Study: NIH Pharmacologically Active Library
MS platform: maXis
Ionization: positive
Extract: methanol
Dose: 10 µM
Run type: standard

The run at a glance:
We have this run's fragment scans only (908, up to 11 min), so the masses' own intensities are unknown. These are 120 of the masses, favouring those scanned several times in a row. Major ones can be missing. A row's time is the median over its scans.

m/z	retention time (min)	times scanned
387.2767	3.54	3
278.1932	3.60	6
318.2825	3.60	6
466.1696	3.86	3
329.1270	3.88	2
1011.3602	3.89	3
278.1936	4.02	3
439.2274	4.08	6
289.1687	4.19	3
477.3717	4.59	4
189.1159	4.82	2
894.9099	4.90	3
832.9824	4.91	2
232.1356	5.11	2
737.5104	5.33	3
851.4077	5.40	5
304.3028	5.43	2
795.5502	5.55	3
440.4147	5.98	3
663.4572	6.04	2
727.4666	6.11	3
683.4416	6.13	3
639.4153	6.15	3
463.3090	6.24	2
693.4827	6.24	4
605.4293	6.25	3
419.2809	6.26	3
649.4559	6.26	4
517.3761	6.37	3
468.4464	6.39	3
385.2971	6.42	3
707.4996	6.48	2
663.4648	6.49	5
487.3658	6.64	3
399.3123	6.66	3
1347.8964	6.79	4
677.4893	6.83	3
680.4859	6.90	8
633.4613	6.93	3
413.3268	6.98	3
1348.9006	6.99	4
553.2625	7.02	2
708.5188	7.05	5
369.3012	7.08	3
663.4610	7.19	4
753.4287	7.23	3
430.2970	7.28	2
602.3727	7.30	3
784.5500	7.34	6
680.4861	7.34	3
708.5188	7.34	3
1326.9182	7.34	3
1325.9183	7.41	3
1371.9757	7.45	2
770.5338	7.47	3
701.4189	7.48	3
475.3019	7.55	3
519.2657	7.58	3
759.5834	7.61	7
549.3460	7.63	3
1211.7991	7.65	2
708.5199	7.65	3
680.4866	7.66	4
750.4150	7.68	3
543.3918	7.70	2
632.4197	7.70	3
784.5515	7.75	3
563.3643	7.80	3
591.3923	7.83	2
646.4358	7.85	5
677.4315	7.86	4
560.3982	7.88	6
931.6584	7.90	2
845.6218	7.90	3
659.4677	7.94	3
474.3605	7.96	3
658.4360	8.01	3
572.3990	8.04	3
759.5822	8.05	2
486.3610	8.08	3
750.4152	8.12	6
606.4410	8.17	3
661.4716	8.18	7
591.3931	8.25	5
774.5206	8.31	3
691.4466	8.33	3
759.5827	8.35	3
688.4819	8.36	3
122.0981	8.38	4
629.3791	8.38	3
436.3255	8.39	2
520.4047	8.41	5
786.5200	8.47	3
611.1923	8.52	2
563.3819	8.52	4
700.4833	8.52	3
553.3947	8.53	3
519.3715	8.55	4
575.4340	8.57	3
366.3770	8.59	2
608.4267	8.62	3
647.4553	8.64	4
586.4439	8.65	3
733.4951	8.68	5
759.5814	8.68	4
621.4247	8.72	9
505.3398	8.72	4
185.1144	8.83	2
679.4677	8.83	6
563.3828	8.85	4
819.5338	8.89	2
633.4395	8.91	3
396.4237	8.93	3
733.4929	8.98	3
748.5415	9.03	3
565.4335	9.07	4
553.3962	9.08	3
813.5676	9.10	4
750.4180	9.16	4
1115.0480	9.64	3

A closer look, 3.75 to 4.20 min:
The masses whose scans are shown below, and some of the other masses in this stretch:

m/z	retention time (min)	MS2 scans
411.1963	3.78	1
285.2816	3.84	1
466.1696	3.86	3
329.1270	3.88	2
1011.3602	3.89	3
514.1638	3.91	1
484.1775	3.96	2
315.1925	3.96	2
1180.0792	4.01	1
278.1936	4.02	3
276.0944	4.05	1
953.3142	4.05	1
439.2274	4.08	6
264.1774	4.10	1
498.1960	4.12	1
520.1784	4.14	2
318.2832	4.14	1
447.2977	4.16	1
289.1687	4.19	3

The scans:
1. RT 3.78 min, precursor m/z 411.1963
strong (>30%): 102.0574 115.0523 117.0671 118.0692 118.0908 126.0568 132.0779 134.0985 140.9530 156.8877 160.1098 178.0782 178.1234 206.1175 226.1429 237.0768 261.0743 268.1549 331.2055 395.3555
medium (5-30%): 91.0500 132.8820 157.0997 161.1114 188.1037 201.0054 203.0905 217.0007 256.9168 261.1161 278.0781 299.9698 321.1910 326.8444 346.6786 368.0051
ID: Tentatively Quinaprilat, CC(NC(CCc1ccccc1)C(=O)O)C(=O)N1Cc2ccccc2CC1C(=O)O or a related isomer (C23H26N2O5, [M+H]+). Estimated probability 0.58. Class: Carboxylic acids and derivatives.
Peak formulas, by exact mass:
- 91.0500: C2H7N2O2+
- 115.0523: C9H7+
- 117.0671: C4H9N2O2+
- 157.0997: C12H13+
- 160.1098: C11H14N+
- 178.1234: C11H16NO+
- 203.0905: C9H15O5+
- 206.1175: C12H16NO2+
- 226.1429: C12H20NO3+
- 237.0768: C12H13O5+
- 261.0743: C14H13O5+
- 268.1549: C14H22NO4+
- 278.0781: C17H12NO3+

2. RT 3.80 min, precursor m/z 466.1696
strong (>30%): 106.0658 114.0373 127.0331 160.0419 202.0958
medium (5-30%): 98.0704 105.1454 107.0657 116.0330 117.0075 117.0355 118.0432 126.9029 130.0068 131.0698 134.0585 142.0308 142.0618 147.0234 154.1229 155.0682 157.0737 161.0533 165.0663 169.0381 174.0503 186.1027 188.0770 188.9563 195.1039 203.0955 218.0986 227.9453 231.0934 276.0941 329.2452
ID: Tentatively bacampicillin, CCOC(=O)OC(C)OC(=O)C1N2C(=O)C(NC(=O)C(N)c3ccccc3)C2SC1(C)C or a related isomer (C21H27N3O7S, [M+H]+). Estimated probability 0.58.
Peak formulas, by exact mass:
- 98.0704: C4H8N3+
- 106.0658: C7H8N+
- 114.0373: C5H8NS+
- 116.0330: C4H6NO3+
- 117.0355: C5H9OS+
- 118.0432: C3H8N3S+
- 130.0068: C3H4N3OS+
- 131.0698: C6H11O3+
- 134.0585: C8H8NO+
- 142.0308: C6H8NOS+
- 142.0618: C5H8N3O2+
- 154.1229: C9H16NO+
- 160.0419: C6H10NO2S+
- 161.0533: C5H9N2O4+
- 165.0663: C8H9N2O2+
- 174.0503: C5H8N3O4+
- 186.1027: C11H12N3+
- 195.1039: C8H19O3S+
- 202.0958: C11H12N3O+
- 218.0986: C13H16NS+

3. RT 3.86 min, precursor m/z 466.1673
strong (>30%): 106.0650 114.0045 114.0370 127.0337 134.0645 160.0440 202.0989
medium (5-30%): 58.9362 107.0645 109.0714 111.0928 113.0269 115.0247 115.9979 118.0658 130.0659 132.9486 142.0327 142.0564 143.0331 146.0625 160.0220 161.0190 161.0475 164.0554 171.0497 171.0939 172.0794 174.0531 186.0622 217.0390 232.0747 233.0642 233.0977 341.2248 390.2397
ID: [M+H]+ of C21H27N3O7S; probably bacampicillin, CCOC(=O)OC(C)OC(=O)C1N2C(=O)C(NC(=O)C(N)c3ccccc3)C2SC1(C)C or a near isomer. Estimated probability 0.79.
Peak formulas, by exact mass:
- 106.0650: C7H8N+
- 107.0645: C3H11N2S+
- 111.0928: C6H11N2+
- 114.0370: C5H8NS+
- 115.9979: C3H2NO4+
- 118.0658: C8H8N+
- 130.0659: C9H8N+
- 134.0645: C5H12NOS+
- 143.0331: C6H7O4+
- 146.0625: C6H12NOS+
- 160.0440: C6H10NO2S+
- 161.0190: C4H5N2O5+
- 164.0554: C5H10NO5+
- 171.0497: C4H11O7+
- 171.0939: C8H15N2S+
- 172.0794: C8H14NOS+
- 174.0531: C10H8NO2+

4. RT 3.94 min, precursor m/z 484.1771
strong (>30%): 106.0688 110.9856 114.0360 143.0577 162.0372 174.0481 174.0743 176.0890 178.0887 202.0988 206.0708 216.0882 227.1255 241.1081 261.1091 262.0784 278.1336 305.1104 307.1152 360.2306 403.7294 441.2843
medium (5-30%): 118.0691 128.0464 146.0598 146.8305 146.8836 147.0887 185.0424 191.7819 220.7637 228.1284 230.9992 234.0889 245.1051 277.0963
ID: Tentative composition C21H30N3O8S+. This ion alone may not settle the call. Estimated probability 0.73.
Peak formulas, by exact mass:
- 106.0688: C4H12NS+
- 114.0360: C5H8NS+
- 118.0691: C5H12NS+
- 146.0598: C9H8NO+
- 162.0372: C9H8NS+
- 174.0743: C7H12NO4+
- 178.0887: C7H16NO2S+
- 206.0708: C13H8N3+
- 245.1051: C17H13N2+
- 360.2306: C20H30N3O3+

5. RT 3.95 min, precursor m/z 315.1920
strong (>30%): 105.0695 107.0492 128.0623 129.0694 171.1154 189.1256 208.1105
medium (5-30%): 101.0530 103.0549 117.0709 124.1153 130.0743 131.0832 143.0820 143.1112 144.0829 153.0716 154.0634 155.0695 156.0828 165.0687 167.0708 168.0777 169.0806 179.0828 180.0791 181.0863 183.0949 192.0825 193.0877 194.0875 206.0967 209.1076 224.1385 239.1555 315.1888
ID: Tentative composition C19H27N2S+. Estimated probability 0.78.
Peak formulas, by exact mass:
- 103.0549: C8H7+
- 105.0695: C8H9+
- 117.0709: C9H9+
- 129.0694: C10H9+
- 144.0829: C7H14NS+
- 153.0716: C9H13S+
- 154.0634: C11H8N+
- 156.0828: C8H14NS+
- 165.0687: C13H9+
- 169.0806: C8H13N2S+
- 171.1154: C13H15+
- 180.0791: C13H10N+
- 183.0949: C9H15N2S+
- 192.0825: C11H14NS+
- 208.1105: C15H14N+
- 315.1888: C19H27N2S+ precursor

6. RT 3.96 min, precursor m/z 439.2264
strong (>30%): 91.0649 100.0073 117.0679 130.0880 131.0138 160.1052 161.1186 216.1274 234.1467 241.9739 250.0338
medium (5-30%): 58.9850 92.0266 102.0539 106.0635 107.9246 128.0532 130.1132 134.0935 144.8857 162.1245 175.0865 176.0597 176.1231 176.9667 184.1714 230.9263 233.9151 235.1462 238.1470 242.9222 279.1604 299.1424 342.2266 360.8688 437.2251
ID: Tentative composition C25H31N2O5+.

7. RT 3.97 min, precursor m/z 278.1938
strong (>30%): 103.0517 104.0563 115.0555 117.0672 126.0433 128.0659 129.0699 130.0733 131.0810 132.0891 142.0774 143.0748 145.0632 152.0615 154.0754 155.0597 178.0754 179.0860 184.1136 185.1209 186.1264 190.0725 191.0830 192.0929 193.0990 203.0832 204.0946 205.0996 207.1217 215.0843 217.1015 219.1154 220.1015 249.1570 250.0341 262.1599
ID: Ion formula C20H24N+; adduct and structure open. This scan alone may not settle the call.

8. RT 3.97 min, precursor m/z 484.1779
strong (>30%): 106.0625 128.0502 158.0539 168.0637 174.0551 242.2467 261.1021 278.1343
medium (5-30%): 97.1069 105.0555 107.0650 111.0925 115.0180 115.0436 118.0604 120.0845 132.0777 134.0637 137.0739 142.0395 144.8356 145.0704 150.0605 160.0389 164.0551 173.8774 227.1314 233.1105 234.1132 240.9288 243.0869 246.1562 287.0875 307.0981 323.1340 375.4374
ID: Tentative composition C21H30N3O8S+. This ion alone may not settle the call. Estimated probability 0.59.
Peak formulas, by exact mass:
- 105.0555: C4H9O3+
- 107.0650: C3H11N2S+
- 111.0925: C6H11N2+
- 118.0604: C3H8N3O2+
- 120.0845: C5H14NS+
- 128.0502: C9H6N+
- 134.0637: C5H12NOS+
- 137.0739: C4H13N2OS+
- 158.0539: C5H8N3O3+
- 160.0389: C9H6NO2+
- 164.0551: C5H10NO5+
- 168.0637: C8H10NO3+
- 174.0551: C10H8NO2+

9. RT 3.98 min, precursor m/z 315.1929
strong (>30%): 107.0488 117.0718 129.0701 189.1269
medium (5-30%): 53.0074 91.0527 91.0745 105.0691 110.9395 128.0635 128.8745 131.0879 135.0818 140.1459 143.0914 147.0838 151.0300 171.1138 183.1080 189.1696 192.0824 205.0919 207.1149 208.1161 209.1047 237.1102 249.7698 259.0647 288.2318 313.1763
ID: Tentative composition C20H27O3+. This scan alone may not settle the call. Much of the strong signal is not assigned to this ion.

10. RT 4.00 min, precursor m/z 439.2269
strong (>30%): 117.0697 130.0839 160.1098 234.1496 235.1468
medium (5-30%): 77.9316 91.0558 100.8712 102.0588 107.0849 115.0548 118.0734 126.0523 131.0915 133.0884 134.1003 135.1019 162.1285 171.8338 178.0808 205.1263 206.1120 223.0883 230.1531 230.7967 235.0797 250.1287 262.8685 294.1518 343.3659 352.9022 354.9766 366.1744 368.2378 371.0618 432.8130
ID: Tentatively quinapril, CCOC(=O)C(CCc1ccccc1)NC(C)C(=O)N1Cc2ccccc2CC1C(=O)O or a related isomer (C25H30N2O5, [M+H]+). Estimated probability 0.58. Class: Carboxylic acids and derivatives.
Peak formulas, by exact mass:
- 91.0558: C7H7+
- 107.0849: C8H11+
- 115.0548: C9H7+
- 117.0697: C9H9+
- 135.1019: C6H15O3+
- 160.1098: C11H14N+
- 162.1285: C11H16N+
- 223.0883: C14H11N2O+
- 230.1531: C15H20NO+
- 234.1496: C14H20NO2+
- 235.1468: C18H19+

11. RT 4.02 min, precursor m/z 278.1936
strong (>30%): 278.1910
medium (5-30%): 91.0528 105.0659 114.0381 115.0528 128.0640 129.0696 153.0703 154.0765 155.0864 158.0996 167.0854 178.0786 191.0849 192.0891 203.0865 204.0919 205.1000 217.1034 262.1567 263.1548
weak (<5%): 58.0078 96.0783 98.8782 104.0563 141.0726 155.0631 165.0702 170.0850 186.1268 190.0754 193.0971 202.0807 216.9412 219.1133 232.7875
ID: Tentatively Diphemanil, C[N+]1(C)CCC(=C(c2ccccc2)c2ccccc2)CC1 or a related isomer (C20H24N, [M]+). Estimated probability 0.51.
Peak formulas, by exact mass:
- 91.0528: C7H7+
- 115.0528: C9H7+
- 129.0696: C10H9+
- 153.0703: C12H9+
- 155.0864: C12H11+
- 165.0702: C13H9+
- 167.0854: C13H11+
- 186.1268: C13H16N+ (loss of C7H8)
- 191.0849: C15H11+ (loss of C5H13N)
- 205.1000: C16H13+ (loss of C4H11N)
- 262.1567: C19H20N+ (loss of CH4)
- 278.1910: C20H24N+ precursor
Chance of each structure for C20H24N [M]+:
- Diphemanil, C[N+]1(C)CCC(=C(c2ccccc2)c2ccccc2)CC1, p=0.35
- something else, p=0.65

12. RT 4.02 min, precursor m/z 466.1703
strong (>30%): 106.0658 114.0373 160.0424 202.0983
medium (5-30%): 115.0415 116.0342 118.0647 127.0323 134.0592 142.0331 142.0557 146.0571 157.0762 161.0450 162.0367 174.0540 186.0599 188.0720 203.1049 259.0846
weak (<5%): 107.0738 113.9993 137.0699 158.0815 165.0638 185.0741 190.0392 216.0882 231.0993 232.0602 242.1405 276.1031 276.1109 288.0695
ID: Tentatively bacampicillin, CCOC(=O)OC(C)OC(=O)C1N2C(=O)C(NC(=O)C(N)c3ccccc3)C2SC1(C)C or a related isomer (C21H27N3O7S, [M+H]+). Estimated probability 0.58.
Peak formulas, by exact mass:
- 106.0658: C7H8N+
- 114.0373: C5H8NS+
- 116.0342: C4H6NO3+
- 118.0647: C8H8N+
- 127.0323: C5H7N2S+
- 134.0592: C8H8NO+
- 157.0762: C10H9N2+
- 160.0424: C6H10NO2S+
- 162.0367: C9H8NS+
- 174.0540: C10H8NO2+
- 203.1049: C13H15O2+
- 259.0846: C8H19O7S+

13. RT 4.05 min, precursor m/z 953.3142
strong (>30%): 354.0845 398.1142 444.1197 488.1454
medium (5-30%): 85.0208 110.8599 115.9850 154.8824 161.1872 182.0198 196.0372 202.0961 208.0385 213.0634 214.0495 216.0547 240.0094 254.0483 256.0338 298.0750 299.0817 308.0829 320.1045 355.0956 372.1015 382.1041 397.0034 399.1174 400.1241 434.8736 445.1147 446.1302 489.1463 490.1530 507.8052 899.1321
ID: Tentatively bacampicillin, CCOC(=O)OC(C)OC(=O)C1N2C(=O)C(NC(=O)C(N)c3ccccc3)C2SC1(C)C or a related isomer (C21H27N3O7S, [2M+Na]+). This ion alone may not settle the call. Estimated probability 0.55.

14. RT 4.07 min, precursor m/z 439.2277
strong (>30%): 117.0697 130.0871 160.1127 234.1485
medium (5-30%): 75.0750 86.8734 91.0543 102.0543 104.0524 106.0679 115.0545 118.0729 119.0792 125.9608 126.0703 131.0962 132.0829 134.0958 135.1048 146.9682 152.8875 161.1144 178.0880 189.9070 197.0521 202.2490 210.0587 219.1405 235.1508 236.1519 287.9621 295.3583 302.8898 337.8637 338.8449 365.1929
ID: Tentatively quinapril, CCOC(=O)C(CCc1ccccc1)NC(C)C(=O)N1Cc2ccccc2CC1C(=O)O or a related isomer (C25H30N2O5, [M+H]+). Estimated probability 0.58.
Peak formulas, by exact mass:
- 91.0543: C7H7+
- 102.0543: C4H8NO2+
- 115.0545: C9H7+
- 117.0697: C9H9+
- 130.0871: C6H12NO2+
- 134.0958: C9H12N+
- 160.1127: C11H14N+
- 234.1485: C14H20NO2+

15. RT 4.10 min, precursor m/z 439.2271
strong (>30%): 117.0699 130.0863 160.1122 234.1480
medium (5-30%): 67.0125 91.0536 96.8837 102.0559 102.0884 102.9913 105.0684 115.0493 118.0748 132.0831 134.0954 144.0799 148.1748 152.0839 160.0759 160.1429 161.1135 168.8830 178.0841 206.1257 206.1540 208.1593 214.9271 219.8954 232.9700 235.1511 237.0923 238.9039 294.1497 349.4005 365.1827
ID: Tentatively quinapril, CCOC(=O)C(CCc1ccccc1)NC(C)C(=O)N1Cc2ccccc2CC1C(=O)O or a related isomer (C25H30N2O5, [M+H]+). Estimated probability 0.69.
Peak formulas, by exact mass:
- 91.0536: C7H7+
- 102.0559: C4H8NO2+
- 105.0684: C8H9+
- 115.0493: C4H7N2O2+
- 117.0699: C9H9+
- 130.0863: C6H12NO2+
- 134.0954: C9H12N+
- 144.0799: C10H10N+
- 160.0759: C10H10NO+
- 160.1122: C11H14N+
- 178.0841: C10H12NO2+
- 206.1540: C13H20NO+
- 234.1480: C14H20NO2+
- 237.0923: C16H13O2+
- 294.1497: C19H20NO2+
- 365.1827: C22H25N2O3+ (loss of C3H6O2)

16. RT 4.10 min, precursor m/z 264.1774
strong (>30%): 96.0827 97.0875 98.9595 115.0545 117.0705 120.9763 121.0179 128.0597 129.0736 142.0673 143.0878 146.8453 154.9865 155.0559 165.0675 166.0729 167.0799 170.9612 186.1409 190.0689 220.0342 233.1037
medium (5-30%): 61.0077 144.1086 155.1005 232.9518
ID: Tentative composition C19H22N+. This scan alone may not settle the call. Much of the strong signal is not assigned to this ion.

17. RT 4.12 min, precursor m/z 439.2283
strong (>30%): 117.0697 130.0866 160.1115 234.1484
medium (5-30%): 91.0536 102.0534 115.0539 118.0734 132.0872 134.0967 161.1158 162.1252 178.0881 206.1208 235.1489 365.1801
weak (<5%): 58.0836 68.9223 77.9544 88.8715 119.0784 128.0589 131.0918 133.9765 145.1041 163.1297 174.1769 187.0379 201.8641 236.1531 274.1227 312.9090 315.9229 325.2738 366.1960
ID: Tentatively quinapril, CCOC(=O)C(CCc1ccccc1)NC(C)C(=O)N1Cc2ccccc2CC1C(=O)O or a related isomer (C25H30N2O5, [M+H]+). Estimated probability 0.70.
Peak formulas, by exact mass:
- 91.0536: C7H7+
- 102.0534: C4H8NO2+
- 115.0539: C9H7+
- 117.0697: C9H9+
- 130.0866: C6H12NO2+
- 134.0967: C9H12N+
- 160.1115: C11H14N+
- 187.0379: C11H7O3+
- 234.1484: C14H20NO2+

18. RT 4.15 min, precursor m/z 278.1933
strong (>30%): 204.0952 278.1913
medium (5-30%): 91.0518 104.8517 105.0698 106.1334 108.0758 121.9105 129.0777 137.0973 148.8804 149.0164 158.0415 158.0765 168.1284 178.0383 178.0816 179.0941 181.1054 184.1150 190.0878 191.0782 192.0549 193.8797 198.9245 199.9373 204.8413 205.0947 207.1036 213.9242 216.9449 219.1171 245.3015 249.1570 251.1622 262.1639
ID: Tentative composition C20H24N+. This scan alone may not settle the call. Much of the strong signal is not assigned to this ion.

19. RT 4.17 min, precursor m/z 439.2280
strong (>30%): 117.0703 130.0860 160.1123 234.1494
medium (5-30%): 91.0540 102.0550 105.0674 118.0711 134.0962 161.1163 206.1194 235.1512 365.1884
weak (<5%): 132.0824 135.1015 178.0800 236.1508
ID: [M+H]+ of C25H30N2O5: quinapril, CCOC(=O)C(CCc1ccccc1)NC(C)C(=O)N1Cc2ccccc2CC1C(=O)O, or an isomer much like it. Estimated probability 0.92. Class: Carboxylic acids and derivatives.
Peak formulas, by exact mass:
- 91.0540: C7H7+
- 102.0550: C4H8NO2+
- 105.0674: C3H9N2O2+
- 117.0703: C9H9+
- 130.0860: C6H12NO2+
- 134.0962: C9H12N+
- 160.1123: C11H14N+
- 206.1194: C12H16NO2+
- 234.1494: C14H20NO2+
- 365.1884: C22H25N2O3+ (loss of C3H6O2)
Chance of each structure for C25H30N2O5 [M+H]+:
- quinapril, CCOC(=O)C(CCc1ccccc1)NC(C)C(=O)N1Cc2ccccc2CC1C(=O)O, p=0.34
- something else, p=0.66

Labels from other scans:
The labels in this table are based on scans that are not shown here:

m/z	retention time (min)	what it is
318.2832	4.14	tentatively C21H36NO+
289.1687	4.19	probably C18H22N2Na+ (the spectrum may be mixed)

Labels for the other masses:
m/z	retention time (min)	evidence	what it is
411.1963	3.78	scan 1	tentatively Quinaprilat or an isomer, C23H26N2O5 [M+H]+
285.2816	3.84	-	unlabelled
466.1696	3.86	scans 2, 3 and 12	likely bacampicillin or an isomer, C21H27N3O7S [M+H]+
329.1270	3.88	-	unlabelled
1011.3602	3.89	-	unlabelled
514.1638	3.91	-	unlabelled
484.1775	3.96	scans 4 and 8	tentatively C21H30N3O8S+
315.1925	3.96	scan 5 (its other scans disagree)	tentatively C19H27N2S+
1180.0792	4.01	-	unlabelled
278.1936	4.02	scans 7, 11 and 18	tentatively Diphemanil or an isomer, C20H24N [M]+
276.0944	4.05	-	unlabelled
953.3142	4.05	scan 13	tentatively bacampicillin or an isomer, C21H27N3O7S [2M+Na]+
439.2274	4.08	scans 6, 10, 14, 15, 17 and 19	quinapril or an isomer, C25H30N2O5 [M+H]+
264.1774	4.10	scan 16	tentatively C19H22N+ (the spectrum may be mixed)
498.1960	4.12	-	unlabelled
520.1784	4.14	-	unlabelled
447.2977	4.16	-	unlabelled